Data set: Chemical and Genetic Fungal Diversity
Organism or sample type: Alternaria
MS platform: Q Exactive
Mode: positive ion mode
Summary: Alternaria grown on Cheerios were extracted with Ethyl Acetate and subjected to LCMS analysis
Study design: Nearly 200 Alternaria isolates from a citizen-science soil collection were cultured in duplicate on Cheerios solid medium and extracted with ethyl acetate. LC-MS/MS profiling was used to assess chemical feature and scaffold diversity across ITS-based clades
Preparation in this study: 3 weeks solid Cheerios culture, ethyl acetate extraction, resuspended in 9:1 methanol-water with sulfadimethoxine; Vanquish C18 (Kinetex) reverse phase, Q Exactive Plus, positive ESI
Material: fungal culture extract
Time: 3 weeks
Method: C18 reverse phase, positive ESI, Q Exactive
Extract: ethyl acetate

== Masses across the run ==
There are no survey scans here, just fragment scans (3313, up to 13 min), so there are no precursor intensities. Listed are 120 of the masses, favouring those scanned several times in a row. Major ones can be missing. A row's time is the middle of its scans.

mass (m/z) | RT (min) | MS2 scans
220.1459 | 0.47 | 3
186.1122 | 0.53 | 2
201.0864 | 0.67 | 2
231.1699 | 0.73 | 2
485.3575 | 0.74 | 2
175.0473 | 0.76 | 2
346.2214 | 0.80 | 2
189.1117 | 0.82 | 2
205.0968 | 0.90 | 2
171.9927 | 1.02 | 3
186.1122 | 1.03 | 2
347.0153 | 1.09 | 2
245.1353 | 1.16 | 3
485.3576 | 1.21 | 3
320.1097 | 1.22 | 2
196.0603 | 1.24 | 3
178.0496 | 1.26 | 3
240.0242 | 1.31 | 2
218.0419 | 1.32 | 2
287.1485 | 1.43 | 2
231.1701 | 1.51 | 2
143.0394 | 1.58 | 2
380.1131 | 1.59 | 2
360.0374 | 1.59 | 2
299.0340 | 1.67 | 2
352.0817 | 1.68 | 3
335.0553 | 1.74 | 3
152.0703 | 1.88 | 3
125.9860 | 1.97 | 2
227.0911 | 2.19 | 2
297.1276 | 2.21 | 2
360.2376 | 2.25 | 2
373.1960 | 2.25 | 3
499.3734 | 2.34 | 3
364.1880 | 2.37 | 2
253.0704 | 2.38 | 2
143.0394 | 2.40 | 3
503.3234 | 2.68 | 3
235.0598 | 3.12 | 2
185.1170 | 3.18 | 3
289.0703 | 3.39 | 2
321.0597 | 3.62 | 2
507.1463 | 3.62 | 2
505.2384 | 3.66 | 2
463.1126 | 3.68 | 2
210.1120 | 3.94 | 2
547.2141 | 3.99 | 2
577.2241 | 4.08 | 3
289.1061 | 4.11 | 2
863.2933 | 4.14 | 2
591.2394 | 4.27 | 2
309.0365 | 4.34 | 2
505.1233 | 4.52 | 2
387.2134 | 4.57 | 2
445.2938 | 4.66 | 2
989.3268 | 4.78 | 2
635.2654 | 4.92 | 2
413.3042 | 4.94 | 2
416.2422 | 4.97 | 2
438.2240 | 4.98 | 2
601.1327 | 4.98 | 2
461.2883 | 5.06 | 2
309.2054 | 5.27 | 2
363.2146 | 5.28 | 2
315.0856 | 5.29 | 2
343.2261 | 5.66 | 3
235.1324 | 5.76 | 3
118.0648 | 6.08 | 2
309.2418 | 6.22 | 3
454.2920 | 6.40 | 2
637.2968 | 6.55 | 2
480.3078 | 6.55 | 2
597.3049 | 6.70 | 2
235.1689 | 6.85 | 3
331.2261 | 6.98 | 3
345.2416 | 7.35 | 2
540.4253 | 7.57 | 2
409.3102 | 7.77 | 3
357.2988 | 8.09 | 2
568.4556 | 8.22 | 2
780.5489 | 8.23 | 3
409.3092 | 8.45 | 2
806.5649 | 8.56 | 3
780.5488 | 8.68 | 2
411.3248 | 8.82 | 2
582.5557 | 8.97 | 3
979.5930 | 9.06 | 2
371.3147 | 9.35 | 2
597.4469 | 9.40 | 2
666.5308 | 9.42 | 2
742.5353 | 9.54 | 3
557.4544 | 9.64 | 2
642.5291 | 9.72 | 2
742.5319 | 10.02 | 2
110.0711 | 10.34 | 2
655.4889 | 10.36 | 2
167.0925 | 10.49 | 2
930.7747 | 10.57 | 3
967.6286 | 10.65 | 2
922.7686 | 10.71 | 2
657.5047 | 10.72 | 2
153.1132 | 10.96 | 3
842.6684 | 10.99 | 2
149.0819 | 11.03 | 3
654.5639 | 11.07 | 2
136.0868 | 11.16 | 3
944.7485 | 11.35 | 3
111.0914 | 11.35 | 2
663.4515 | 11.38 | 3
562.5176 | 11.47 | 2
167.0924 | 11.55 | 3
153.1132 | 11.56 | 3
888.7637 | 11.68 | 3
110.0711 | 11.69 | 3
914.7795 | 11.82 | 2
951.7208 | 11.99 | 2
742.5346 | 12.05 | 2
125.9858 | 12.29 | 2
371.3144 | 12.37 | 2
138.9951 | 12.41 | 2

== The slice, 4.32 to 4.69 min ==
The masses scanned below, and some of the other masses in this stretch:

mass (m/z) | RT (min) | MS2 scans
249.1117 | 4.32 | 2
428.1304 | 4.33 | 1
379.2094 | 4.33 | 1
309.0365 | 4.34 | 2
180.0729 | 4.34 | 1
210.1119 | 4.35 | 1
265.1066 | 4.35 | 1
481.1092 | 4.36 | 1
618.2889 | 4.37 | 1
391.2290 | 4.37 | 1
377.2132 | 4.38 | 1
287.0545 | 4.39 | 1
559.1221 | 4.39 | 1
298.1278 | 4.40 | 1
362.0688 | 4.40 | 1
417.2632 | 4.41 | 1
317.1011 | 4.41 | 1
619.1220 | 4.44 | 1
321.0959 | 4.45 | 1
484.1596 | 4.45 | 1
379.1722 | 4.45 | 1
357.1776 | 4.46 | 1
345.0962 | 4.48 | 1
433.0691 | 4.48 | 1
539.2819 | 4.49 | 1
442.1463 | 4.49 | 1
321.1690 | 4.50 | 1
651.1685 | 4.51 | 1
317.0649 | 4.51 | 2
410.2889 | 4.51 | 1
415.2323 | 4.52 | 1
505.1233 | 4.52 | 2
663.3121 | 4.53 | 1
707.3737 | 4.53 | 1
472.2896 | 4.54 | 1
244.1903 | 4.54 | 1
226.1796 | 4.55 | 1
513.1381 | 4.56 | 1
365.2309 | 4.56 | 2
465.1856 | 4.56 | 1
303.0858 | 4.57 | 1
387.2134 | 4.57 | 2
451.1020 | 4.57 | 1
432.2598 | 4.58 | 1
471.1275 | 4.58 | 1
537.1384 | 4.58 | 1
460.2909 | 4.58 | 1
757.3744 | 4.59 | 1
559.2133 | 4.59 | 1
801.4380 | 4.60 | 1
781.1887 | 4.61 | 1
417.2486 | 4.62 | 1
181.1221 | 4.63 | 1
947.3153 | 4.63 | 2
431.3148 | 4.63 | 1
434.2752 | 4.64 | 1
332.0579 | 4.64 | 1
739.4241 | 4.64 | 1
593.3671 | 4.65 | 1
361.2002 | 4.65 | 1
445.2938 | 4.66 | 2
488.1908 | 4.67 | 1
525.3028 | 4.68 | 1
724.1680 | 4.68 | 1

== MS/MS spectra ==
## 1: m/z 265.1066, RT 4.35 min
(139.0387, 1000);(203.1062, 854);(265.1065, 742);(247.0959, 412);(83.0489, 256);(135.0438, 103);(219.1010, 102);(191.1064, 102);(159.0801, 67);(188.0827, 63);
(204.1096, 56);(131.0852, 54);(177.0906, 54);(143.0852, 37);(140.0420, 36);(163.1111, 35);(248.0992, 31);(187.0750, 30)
Ion formula C14H17O5+; adduct and structure open. (p = 1.00).
Peak formulas, by exact mass: m/z 83.0489 C5H7O+; m/z 131.0852 C10H11+; m/z 135.0438 C8H7O2+; m/z 139.0387 C7H7O3+; m/z 159.0801 C11H11O+; m/z 177.0906 C11H13O2+; m/z 191.1064 C12H15O2+; m/z 203.1062 C13H15O2+; m/z 219.1010 C13H15O3+; m/z 247.0959 C14H15O4+; m/z 265.1065 C14H17O5+ precursor

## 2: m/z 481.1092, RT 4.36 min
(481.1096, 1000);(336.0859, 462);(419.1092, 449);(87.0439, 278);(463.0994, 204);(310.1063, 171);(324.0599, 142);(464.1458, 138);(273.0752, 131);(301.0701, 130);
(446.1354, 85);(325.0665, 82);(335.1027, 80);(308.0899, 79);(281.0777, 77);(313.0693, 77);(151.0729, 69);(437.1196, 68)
Likely formula C23H22O10 ([M+Na]+, ion C23H22NaO10+). (p = 0.96).
Peak formulas, by exact mass: m/z 87.0439 C4H7O2+; m/z 151.0729 C7H12NaO2+; m/z 273.0752 C15H13O5+; m/z 281.0777 C15H14NaO4+; m/z 301.0701 C16H13O6+; m/z 313.0693 C17H13O6+; m/z 324.0599 C16H13NaO6+•; m/z 419.1092 C22H20NaO7+; m/z 437.1196 C22H22NaO8+; m/z 463.0994 C23H20NaO9+; m/z 481.1096 C23H22NaO10+ precursor

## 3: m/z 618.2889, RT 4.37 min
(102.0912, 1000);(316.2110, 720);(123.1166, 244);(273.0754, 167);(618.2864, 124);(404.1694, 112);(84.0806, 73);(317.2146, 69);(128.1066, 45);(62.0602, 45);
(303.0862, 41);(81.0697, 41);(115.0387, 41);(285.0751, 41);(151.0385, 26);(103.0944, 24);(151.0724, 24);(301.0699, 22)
Fragments with one fitting formula: 123.1166 C9H15+, 102.0912 C5H12NO+, 84.0806 C5H10N+.

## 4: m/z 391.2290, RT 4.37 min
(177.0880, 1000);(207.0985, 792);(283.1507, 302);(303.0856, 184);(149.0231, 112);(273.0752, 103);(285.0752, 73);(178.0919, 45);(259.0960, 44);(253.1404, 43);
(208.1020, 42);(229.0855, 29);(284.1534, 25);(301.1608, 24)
[M+H]+ of Hexa(methoxymethyl)melamine (C15H30N6O6); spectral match. O(C)CN(COC)c1nc(N(COC)COC)nc(N(COC)COC)n1. Compound class: Organic nitrogen compounds > Organonitrogen compounds.
Peak formulas, by exact mass: m/z 177.0880 C7H9N6+; m/z 207.0985 C8H11N6O+; m/z 301.1608 C11H21N6O4+

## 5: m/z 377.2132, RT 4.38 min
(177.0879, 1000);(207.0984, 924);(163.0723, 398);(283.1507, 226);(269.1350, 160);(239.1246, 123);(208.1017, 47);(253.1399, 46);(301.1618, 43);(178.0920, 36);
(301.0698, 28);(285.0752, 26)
Level 2: C14H28N6O6 | [M+H]+ | COCN(CO)c1nc(N(COC)COC)nc(N(COC)COC)n1.
Peak formulas, by exact mass: m/z 163.0723 C6H7N6+; m/z 177.0879 C7H9N6+; m/z 207.0984 C8H11N6O+; m/z 253.1399 C9H21N2O6+; m/z 283.1507 C11H19N6O3+; m/z 301.1618 C11H21N6O4+

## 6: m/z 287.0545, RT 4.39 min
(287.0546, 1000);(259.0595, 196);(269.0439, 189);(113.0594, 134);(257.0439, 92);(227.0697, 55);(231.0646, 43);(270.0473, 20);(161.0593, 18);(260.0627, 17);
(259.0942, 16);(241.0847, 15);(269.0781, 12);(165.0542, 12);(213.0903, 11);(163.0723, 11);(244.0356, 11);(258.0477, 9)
Ion formula C15H11O6+; adduct and structure open. (p = 1.00).
Peak formulas, by exact mass: m/z 231.0646 C13H11O4+; m/z 257.0439 C14H9O5+; m/z 259.0595 C14H11O5+; m/z 269.0439 C15H9O5+; m/z 287.0546 C15H11O6+ precursor

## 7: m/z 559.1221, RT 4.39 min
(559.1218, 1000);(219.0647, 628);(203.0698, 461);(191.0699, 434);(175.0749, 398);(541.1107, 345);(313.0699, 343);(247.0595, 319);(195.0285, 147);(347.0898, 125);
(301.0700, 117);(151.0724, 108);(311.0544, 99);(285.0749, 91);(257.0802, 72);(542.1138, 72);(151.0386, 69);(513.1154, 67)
Ion formula C30H23O11+; adduct and structure open. (p = 0.95).
Peak formulas, by exact mass: m/z 151.0386 C8H7O3+; m/z 175.0749 C11H11O2+; m/z 191.0699 C11H11O3+; m/z 195.0285 C9H7O5+; m/z 203.0698 C12H11O3+; m/z 219.0647 C12H11O4+; m/z 247.0595 C13H11O5+; m/z 257.0802 C15H13O4+; m/z 285.0749 C16H13O5+; m/z 301.0700 C16H13O6+; m/z 311.0544 C17H11O6+; m/z 313.0699 C17H13O6+; m/z 347.0898 C21H15O5+; m/z 513.1154 C29H21O9+; m/z 541.1107 C30H21O10+; m/z 559.1218 C30H23O11+ precursor

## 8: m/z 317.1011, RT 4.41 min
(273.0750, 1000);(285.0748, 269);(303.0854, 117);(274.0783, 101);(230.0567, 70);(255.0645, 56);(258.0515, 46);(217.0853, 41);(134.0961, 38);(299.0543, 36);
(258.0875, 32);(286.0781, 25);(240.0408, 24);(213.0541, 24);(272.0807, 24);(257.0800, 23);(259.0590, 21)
Likely formula C17H16O6 ([M+H]+, ion C17H17O6+). (p = 0.84).
Peak formulas, by exact mass: m/z 217.0853 C13H13O3+; m/z 255.0645 C15H11O4+; m/z 273.0750 C15H13O5+; m/z 285.0748 C16H13O5+; m/z 303.0854 C16H15O6+

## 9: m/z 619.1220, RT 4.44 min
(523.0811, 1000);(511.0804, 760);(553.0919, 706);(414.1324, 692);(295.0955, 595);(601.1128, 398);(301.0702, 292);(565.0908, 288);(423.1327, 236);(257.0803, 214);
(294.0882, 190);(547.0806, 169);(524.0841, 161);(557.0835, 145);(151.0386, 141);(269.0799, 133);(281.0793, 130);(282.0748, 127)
Level 4: C21H25F3N2O16 | [M+H]+.
Peak formulas, by exact mass: m/z 151.0386 C8H7O3+; m/z 257.0803 C15H13O4+; m/z 269.0799 C16H13O4+; m/z 281.0793 C6H15F2N2O8+; m/z 282.0748 C16H12NO4+; m/z 294.0882 C18H14O4+•; m/z 295.0955 C18H15O4+; m/z 301.0702 C16H13O6+; m/z 511.0804 C18H18F3N2O12+; m/z 523.0811 C19H18F3N2O12+; m/z 547.0806 C21H18F3N2O12+; m/z 557.0835 C19H20F3N2O14+; m/z 565.0908 C21H20F3N2O13+; m/z 601.1128 C21H24F3N2O15+

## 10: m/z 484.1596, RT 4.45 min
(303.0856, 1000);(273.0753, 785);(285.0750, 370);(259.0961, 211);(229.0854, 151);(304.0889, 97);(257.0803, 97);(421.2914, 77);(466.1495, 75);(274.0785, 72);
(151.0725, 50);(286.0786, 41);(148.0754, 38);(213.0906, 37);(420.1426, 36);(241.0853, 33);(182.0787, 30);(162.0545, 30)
Ion formula C25H26NO9+; adduct and structure open. (p = 0.99).
Peak formulas, by exact mass: m/z 229.0854 C14H13O3+; m/z 257.0803 C15H13O4+; m/z 259.0961 C15H15O4+; m/z 273.0753 C15H13O5+; m/z 285.0750 C16H13O5+; m/z 303.0856 C16H15O6+; m/z 466.1495 C25H24NO8+

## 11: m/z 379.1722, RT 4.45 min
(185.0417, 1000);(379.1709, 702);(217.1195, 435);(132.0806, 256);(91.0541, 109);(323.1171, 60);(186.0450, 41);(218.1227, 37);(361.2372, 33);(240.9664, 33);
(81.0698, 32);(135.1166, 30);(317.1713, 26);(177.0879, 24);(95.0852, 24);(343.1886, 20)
Likely formula C18H28O7 ([M+Na]+, ion C18H28NaO7+). (p = 0.96).
Peak formulas, by exact mass: m/z 91.0541 C7H7+; m/z 185.0417 C6H10NaO5+; m/z 217.1195 C12H18NaO2+; m/z 379.1709 C18H28NaO7+ precursor
Structure candidates for C18H28O7 [M+Na]+, most likely first: 10% C=CC1(C)CCCC(C)=C1CC(=O)OC1OC(CO)C(O)C(O)C1O; 90% other

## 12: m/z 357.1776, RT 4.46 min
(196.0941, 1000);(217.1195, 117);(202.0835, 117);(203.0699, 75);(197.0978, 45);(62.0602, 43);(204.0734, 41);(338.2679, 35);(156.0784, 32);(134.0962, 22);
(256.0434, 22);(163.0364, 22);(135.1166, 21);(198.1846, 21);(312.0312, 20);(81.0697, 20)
Likely formula C18H26N2O4 ([M+Na]+, ion C18H26N2NaO4+). (p = 0.95). Class: Carboxylic acids and derivatives.
Peak formulas, by exact mass: m/z 62.0602 C2H8NO+; m/z 196.0941 C8H15NNaO3+; m/z 202.0835 C10H13NNaO2+; m/z 203.0699 C12H11O3+; m/z 217.1195 C12H18NaO2+
Structure candidates for C18H26N2O4 [M+Na]+, most likely first: 28% Simplicilliumtide H, CCC(C)C(NC(C)=O)C(=O)N(C)C(Cc1ccccc1)C(=O)O; 10% CC(=O)NC(CC(C)C)C(=O)N(C)C(Cc1ccccc1)C(=O)O (in silico); 6% CC(NC(=O)C(C)(C)C)C(=O)N(C)C(Cc1ccccc1)C(=O)O; 56% other

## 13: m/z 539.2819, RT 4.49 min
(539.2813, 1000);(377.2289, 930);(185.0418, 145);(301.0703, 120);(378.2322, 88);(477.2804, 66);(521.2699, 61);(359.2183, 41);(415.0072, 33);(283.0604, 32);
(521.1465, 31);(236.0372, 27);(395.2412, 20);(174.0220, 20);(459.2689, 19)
Likely formula C26H44O10 ([M+Na]+, ion C26H44NaO10+). (p = 0.98).
Peak formulas, by exact mass: m/z 185.0418 C6H10NaO5+; m/z 359.2183 C20H32NaO4+; m/z 377.2289 C20H34NaO5+; m/z 477.2804 C25H42NaO7+; m/z 521.2699 C26H42NaO9+; m/z 539.2813 C26H44NaO10+ precursor
Structure candidates for C26H44O10 [M+Na]+, most likely first: 11% CC(O)(CC(=O)O)CC(=O)OCC1=CC(O)C2(C)CCC(C(C)(C)O)C2CC(O)C(C)(O)C(O)CC1 (in silico); 89% other

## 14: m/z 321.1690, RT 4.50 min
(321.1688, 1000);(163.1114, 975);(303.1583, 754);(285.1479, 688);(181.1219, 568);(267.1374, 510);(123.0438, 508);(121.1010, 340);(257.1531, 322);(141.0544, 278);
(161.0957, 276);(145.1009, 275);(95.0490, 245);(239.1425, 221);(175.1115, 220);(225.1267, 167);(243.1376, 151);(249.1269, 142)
Likely formula C18H24O5 ([M+H]+, ion C18H25O5+). (p = 0.97).
Peak formulas, by exact mass: m/z 95.0490 C6H7O+; m/z 123.0438 C7H7O2+; m/z 141.0544 C7H9O3+; m/z 145.1009 C11H13+; m/z 161.0957 C11H13O+; m/z 163.1114 C11H15O+; m/z 175.1115 C12H15O+; m/z 181.1219 C11H17O2+; m/z 225.1267 C16H17O+; m/z 239.1425 C17H19O+; m/z 243.1376 C16H19O2+; m/z 249.1269 C18H17O+; m/z 257.1531 C17H21O2+; m/z 267.1374 C18H19O2+; m/z 285.1479 C18H21O3+; m/z 303.1583 C18H23O4+; m/z 321.1688 C18H25O5+ precursor
Structure candidates for C18H24O5 [M+H]+, most likely first: 4% CC12CCC3C(CCC4(O)C(O)C(=O)C=CC34O)C1CCC2=O; 3% Tricycloalternarene L, CC(CCC(=O)O)C1=CCC2(C)OC3=C(CC12)C(=O)CCC3O; 3% Tricycloalternarene a, CC(CCC(=O)O)C1=CCC2(C)OC3=C(CC12)C(=O)C(O)CC3; 90% other

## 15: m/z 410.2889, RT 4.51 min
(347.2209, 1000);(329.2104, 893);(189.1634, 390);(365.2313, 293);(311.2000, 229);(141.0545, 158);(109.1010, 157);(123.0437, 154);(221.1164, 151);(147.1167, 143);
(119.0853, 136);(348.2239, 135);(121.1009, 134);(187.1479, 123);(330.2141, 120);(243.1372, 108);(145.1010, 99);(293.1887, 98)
Likely formula C23H36O5 ([M+NH4]+, ion C23H40NO5+). (p = 0.96). Class: Prenol lipids.
Peak formulas, by exact mass: m/z 109.1010 C8H13+; m/z 119.0853 C9H11+; m/z 123.0437 C7H7O2+; m/z 141.0545 C7H9O3+; m/z 145.1010 C11H13+; m/z 147.1167 C11H15+; m/z 187.1479 C14H19+; m/z 189.1634 C14H21+; m/z 221.1164 C13H17O3+; m/z 293.1887 C21H25O+; m/z 311.2000 C21H27O2+; m/z 329.2104 C21H29O3+; m/z 347.2209 C21H31O4+; m/z 365.2313 C21H33O5+

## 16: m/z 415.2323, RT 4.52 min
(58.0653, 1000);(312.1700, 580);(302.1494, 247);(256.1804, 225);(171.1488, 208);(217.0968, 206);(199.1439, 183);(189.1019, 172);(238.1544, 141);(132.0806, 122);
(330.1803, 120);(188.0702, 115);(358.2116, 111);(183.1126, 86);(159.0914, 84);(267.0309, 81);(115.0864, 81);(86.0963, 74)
Level 3: C22H30N4O4 | [M+H]+ | Tentoxin or isomer | CC(C)CC1NC(=O)C(C)N(C)C(=O)CNC(=O)C(=Cc2ccccc2)N(C)C1=O. Class: Carboxylic acids and derivatives.
Peak formulas, by exact mass: m/z 58.0653 C3H8N+; m/z 86.0963 C5H12N+; m/z 115.0864 C5H11N2O+; m/z 132.0806 C9H10N+; m/z 171.1488 C9H19N2O+; m/z 188.0702 C11H10NO2+; m/z 189.1019 C11H13N2O+; m/z 199.1439 C10H19N2O2+; m/z 217.0968 C12H13N2O2+; m/z 238.1544 C12H20N3O2+; m/z 256.1804 C16H22N3+; m/z 302.1494 C16H20N3O3+; m/z 312.1700 C18H22N3O2+; m/z 330.1803 C18H24N3O3+; m/z 358.2116 C20H28N3O3+

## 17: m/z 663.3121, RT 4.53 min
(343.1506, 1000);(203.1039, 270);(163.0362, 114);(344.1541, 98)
Comes out with scan 14, and together they fit one molecule, C18H24O5, as [M+H]+ there and [2M+Na]+ here. That would make the ion C36H48NaO10+.
Peak formulas, by exact mass: m/z 163.0362 C7H8NaO3+; m/z 203.1039 C11H16NaO2+; m/z 343.1506 C18H24NaO5+

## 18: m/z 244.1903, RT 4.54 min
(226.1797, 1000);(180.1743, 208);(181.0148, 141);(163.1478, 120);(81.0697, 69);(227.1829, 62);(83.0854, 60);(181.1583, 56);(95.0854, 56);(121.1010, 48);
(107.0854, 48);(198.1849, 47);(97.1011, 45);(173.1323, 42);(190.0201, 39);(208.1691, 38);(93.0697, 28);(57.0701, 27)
Likely formula C13H25NO3 ([M+H]+, ion C13H26NO3+). (p = 0.98). Class: Fatty Acyls.
Peak formulas, by exact mass: m/z 81.0697 C6H9+; m/z 83.0854 C6H11+; m/z 95.0854 C7H11+; m/z 97.1011 C7H13+; m/z 107.0854 C8H11+; m/z 163.1478 C12H19+; m/z 173.1323 C13H17+; m/z 180.1743 C12H22N+; m/z 181.1583 C12H21O+; m/z 198.1849 C12H24NO+; m/z 226.1797 C13H24NO2+
Structure candidates for C13H25NO3 [M+H]+, most likely first: 21% 13-amino-13-oxotridecanoic acid, NC(=O)CCCCCCCCCCCC(=O)O (in silico); 79% other

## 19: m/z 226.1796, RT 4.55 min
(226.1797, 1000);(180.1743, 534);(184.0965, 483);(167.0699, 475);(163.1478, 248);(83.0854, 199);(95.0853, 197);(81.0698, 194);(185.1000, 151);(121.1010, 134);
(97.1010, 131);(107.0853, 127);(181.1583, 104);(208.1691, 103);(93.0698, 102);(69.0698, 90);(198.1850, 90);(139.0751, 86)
Comes out with scan 18, and together they fit one molecule, C13H25NO3, as [M+H]+ there and [M+H-H2O]+ here. So this ion is probably C13H24NO2+.
Peak formulas, by exact mass: m/z 69.0698 C5H9+; m/z 81.0698 C6H9+; m/z 83.0854 C6H11+; m/z 93.0698 C7H9+; m/z 95.0853 C7H11+; m/z 97.1010 C7H13+; m/z 107.0853 C8H11+; m/z 139.0751 C8H11O2+; m/z 163.1478 C12H19+; m/z 180.1743 C12H22N+; m/z 181.1583 C12H21O+; m/z 198.1850 C12H24NO+; m/z 208.1691 C13H22NO+; m/z 226.1797 C13H24NO2+ precursor

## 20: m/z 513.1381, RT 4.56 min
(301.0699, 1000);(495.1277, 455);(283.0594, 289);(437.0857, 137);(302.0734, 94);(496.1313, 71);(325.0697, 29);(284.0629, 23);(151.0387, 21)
Best ion formula, uncertain: C26H25O11+. (p = 0.87).
Peak formulas, by exact mass: m/z 283.0594 C16H11O5+; m/z 301.0699 C16H13O6+; m/z 437.0857 C23H17O9+; m/z 495.1277 C26H23O10+

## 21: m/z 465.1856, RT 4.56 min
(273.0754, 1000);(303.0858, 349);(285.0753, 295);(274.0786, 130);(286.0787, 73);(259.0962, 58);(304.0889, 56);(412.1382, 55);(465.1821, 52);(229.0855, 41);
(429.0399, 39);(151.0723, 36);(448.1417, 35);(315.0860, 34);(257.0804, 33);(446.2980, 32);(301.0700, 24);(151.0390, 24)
Formula candidates: C22H29N2O9+ 0.61. The first would be C22H28N2O9 as [M+H]+. If C22H29N2O9+: peaks explained: 412.1382 C22H22NO7+, 303.0858 C16H15O6+, 285.0753 C16H13O5+, 273.0754 C15H13O5+, 259.0962 C15H15O4+, 229.0855 C14H13O3+.

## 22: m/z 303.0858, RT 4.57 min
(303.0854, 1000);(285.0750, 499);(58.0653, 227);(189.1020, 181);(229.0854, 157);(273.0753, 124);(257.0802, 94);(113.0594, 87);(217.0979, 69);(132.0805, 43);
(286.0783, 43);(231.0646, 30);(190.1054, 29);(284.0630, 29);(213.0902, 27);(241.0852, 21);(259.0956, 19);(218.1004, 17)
Likely formula C16H14O6 ([M+H]+, ion C16H15O6+). (p = 0.88).
Peak formulas, by exact mass: m/z 113.0594 C6H9O2+; m/z 213.0902 C14H13O2+; m/z 229.0854 C14H13O3+; m/z 231.0646 C13H11O4+; m/z 241.0852 C15H13O3+; m/z 257.0802 C15H13O4+; m/z 273.0753 C15H13O5+; m/z 285.0750 C16H13O5+; m/z 303.0854 C16H15O6+ precursor

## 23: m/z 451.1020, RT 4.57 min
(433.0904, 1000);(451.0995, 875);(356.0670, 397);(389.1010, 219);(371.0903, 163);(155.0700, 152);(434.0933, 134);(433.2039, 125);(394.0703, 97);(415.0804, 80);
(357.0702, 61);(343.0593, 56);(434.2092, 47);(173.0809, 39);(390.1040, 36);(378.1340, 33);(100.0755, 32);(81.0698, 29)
Mass differences fit H2O to 433.0904. Fragments with one fitting formula: 155.0700 C8H11O3+. Formula candidates: C22H21ClN2NaO5+ 0.09.

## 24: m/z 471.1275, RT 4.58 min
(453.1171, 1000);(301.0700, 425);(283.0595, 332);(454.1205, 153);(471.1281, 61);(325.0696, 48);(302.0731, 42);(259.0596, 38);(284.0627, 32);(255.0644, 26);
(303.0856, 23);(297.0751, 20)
Best ion formula, uncertain: C24H23O10+. (p = 0.79).
Peak formulas, by exact mass: m/z 283.0595 C16H11O5+; m/z 301.0700 C16H13O6+; m/z 325.0696 C18H13O6+; m/z 453.1171 C24H21O9+; m/z 471.1281 C24H23O10+ precursor

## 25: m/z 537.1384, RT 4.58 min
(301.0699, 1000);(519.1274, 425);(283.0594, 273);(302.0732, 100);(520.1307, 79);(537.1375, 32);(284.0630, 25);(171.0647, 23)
Mass differences fit H2O to 519.1274. Formula candidates: C26H27ClN2NaO7+ 0.48.

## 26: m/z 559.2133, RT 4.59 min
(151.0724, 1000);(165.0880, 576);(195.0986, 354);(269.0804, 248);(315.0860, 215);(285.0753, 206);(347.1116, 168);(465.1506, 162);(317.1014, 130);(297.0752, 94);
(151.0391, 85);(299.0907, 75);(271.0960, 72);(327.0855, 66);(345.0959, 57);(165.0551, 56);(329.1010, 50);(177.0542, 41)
Formula candidates: C27H36NaO11+ 0.29.

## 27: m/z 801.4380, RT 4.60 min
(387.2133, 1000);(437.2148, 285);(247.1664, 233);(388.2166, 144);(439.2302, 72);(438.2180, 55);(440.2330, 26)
Best ion formula, uncertain: C42H66NaO13+. Another ion of the same compound would help confirm this. (p = 0.53).
Peak formulas, by exact mass: m/z 247.1664 C14H24NaO2+; m/z 387.2133 C21H32NaO5+; m/z 439.2302 C21H36NaO8+

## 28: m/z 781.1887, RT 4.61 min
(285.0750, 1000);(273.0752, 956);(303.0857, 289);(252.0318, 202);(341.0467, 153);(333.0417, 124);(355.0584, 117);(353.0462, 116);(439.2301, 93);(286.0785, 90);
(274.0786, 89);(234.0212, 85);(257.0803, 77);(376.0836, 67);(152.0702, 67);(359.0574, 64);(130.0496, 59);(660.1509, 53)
Fragments with one fitting formula: 152.0702 C8H10NO2+, 130.0496 C5H8NO3+.

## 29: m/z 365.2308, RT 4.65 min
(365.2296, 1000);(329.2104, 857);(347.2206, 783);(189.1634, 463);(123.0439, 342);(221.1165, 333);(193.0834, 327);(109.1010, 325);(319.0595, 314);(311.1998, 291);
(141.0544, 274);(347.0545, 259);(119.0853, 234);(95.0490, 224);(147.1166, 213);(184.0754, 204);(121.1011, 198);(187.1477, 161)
Ion formula C21H33O5+; adduct and structure open. (p = 1.00).
Peak formulas, by exact mass: m/z 95.0490 C6H7O+; m/z 109.1010 C8H13+; m/z 119.0853 C9H11+; m/z 123.0439 C7H7O2+; m/z 141.0544 C7H9O3+; m/z 147.1166 C11H15+; m/z 187.1477 C14H19+; m/z 189.1634 C14H21+; m/z 221.1165 C13H17O3+; m/z 311.1998 C21H27O2+; m/z 329.2104 C21H29O3+; m/z 347.2206 C21H31O4+; m/z 365.2296 C21H33O5+ precursor

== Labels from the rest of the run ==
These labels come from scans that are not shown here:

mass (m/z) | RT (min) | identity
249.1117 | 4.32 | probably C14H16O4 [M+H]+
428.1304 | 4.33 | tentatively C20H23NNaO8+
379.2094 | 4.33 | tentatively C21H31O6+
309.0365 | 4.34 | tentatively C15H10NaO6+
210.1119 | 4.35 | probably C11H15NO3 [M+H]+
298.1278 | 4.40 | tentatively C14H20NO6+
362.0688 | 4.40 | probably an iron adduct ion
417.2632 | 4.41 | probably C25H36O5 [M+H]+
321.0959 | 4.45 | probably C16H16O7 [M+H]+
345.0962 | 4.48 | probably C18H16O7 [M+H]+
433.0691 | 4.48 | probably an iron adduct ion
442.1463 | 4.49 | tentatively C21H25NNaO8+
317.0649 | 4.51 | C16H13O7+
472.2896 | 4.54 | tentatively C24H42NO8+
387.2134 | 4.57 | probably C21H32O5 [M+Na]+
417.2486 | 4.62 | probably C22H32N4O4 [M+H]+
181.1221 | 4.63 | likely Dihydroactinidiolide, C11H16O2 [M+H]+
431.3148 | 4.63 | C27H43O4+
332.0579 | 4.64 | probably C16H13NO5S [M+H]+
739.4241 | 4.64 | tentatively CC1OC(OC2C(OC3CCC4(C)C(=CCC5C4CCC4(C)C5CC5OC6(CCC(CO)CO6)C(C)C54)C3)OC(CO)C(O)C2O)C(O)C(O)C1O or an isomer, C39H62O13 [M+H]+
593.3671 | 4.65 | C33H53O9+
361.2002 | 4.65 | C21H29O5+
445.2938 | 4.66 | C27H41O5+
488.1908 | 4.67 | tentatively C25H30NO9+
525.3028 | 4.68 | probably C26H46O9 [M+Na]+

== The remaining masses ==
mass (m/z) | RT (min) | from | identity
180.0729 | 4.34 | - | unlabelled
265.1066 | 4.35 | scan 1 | C14H17O5+
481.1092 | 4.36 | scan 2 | probably C23H22O10 [M+Na]+
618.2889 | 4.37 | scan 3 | unlabelled
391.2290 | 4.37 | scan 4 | putatively Hexa(methoxymethyl)melamine, C15H30N6O6 [M+H]+, usually a lab contaminant
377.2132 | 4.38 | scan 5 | putatively COCN(CO)c1nc(N(COC)COC)nc(N(COC)COC)n1, C14H28N6O6 [M+H]+, usually a lab contaminant
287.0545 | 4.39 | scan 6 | C15H11O6+
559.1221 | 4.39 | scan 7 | C30H23O11+
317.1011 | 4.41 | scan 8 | probably C17H16O6 [M+H]+
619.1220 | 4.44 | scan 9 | probably C21H25F3N2O16 [M+H]+
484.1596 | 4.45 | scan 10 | C25H26NO9+
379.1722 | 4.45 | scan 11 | probably C18H28O7 [M+Na]+
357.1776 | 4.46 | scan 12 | probably C18H26N2O4 [M+Na]+
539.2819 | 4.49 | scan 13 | probably C26H44O10 [M+Na]+
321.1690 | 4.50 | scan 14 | probably C18H24O5 [M+H]+
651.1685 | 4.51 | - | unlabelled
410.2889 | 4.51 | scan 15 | probably C23H36O5 [M+NH4]+
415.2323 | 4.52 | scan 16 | tentatively Tentoxin or an isomer, C22H30N4O4 [M+H]+
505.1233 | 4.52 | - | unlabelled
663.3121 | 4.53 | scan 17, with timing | probably [2M+Na]+ of the molecule that gives 321.1690 (C18H24O5)
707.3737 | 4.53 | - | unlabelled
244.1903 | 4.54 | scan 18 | probably C13H25NO3 [M+H]+
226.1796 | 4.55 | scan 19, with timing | probably [M+H-H2O]+ of the molecule that gives 244.1903 (C13H25NO3)
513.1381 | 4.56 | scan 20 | tentatively C26H25O11+
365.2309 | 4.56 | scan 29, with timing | probably [M+H]+ of the molecule that gives 387.2134 (C21H32O5)
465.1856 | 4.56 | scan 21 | unlabelled
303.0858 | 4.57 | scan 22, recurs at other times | probably C16H14O6 [M+H]+ (perhaps background, or a peak's tail)
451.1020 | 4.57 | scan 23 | unlabelled
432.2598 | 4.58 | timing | probably [M+NH4]+ of the molecule that gives 415.2323 (tentatively Tentoxin or an isomer)
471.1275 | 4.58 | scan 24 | tentatively C24H23O10+
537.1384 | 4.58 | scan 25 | unlabelled
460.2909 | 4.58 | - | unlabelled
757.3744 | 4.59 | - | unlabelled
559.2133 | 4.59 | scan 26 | unlabelled
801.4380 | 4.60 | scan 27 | tentatively C42H66NaO13+
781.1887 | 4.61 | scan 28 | unlabelled
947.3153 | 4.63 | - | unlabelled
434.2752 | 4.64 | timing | probably [M+NH4]+ of the molecule that gives 417.2486 (C22H32N4O4)
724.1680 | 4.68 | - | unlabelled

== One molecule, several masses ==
- At 4.50 min, 2 masses probably come from one molecule, C18H24O5: 321.1690 [M+H]+ and 663.3121 [2M+Na]+.
- At 4.52 min, 2 masses probably come from one molecule, tentatively Tentoxin or an isomer (C22H30N4O4): 415.2323 [M+H]+ and 432.2598 [M+NH4]+.
- At 4.54 min, 2 masses probably come from one molecule, C13H25NO3: 244.1903 [M+H]+ and 226.1796 [M+H-H2O]+.
- At 4.57 min, 2 masses probably come from one molecule, C21H32O5: 387.2134 [M+Na]+ and 365.2309 [M+H]+.
- At 4.62 min, 2 masses probably come from one molecule, C22H32N4O4: 417.2486 [M+H]+ and 434.2752 [M+NH4]+.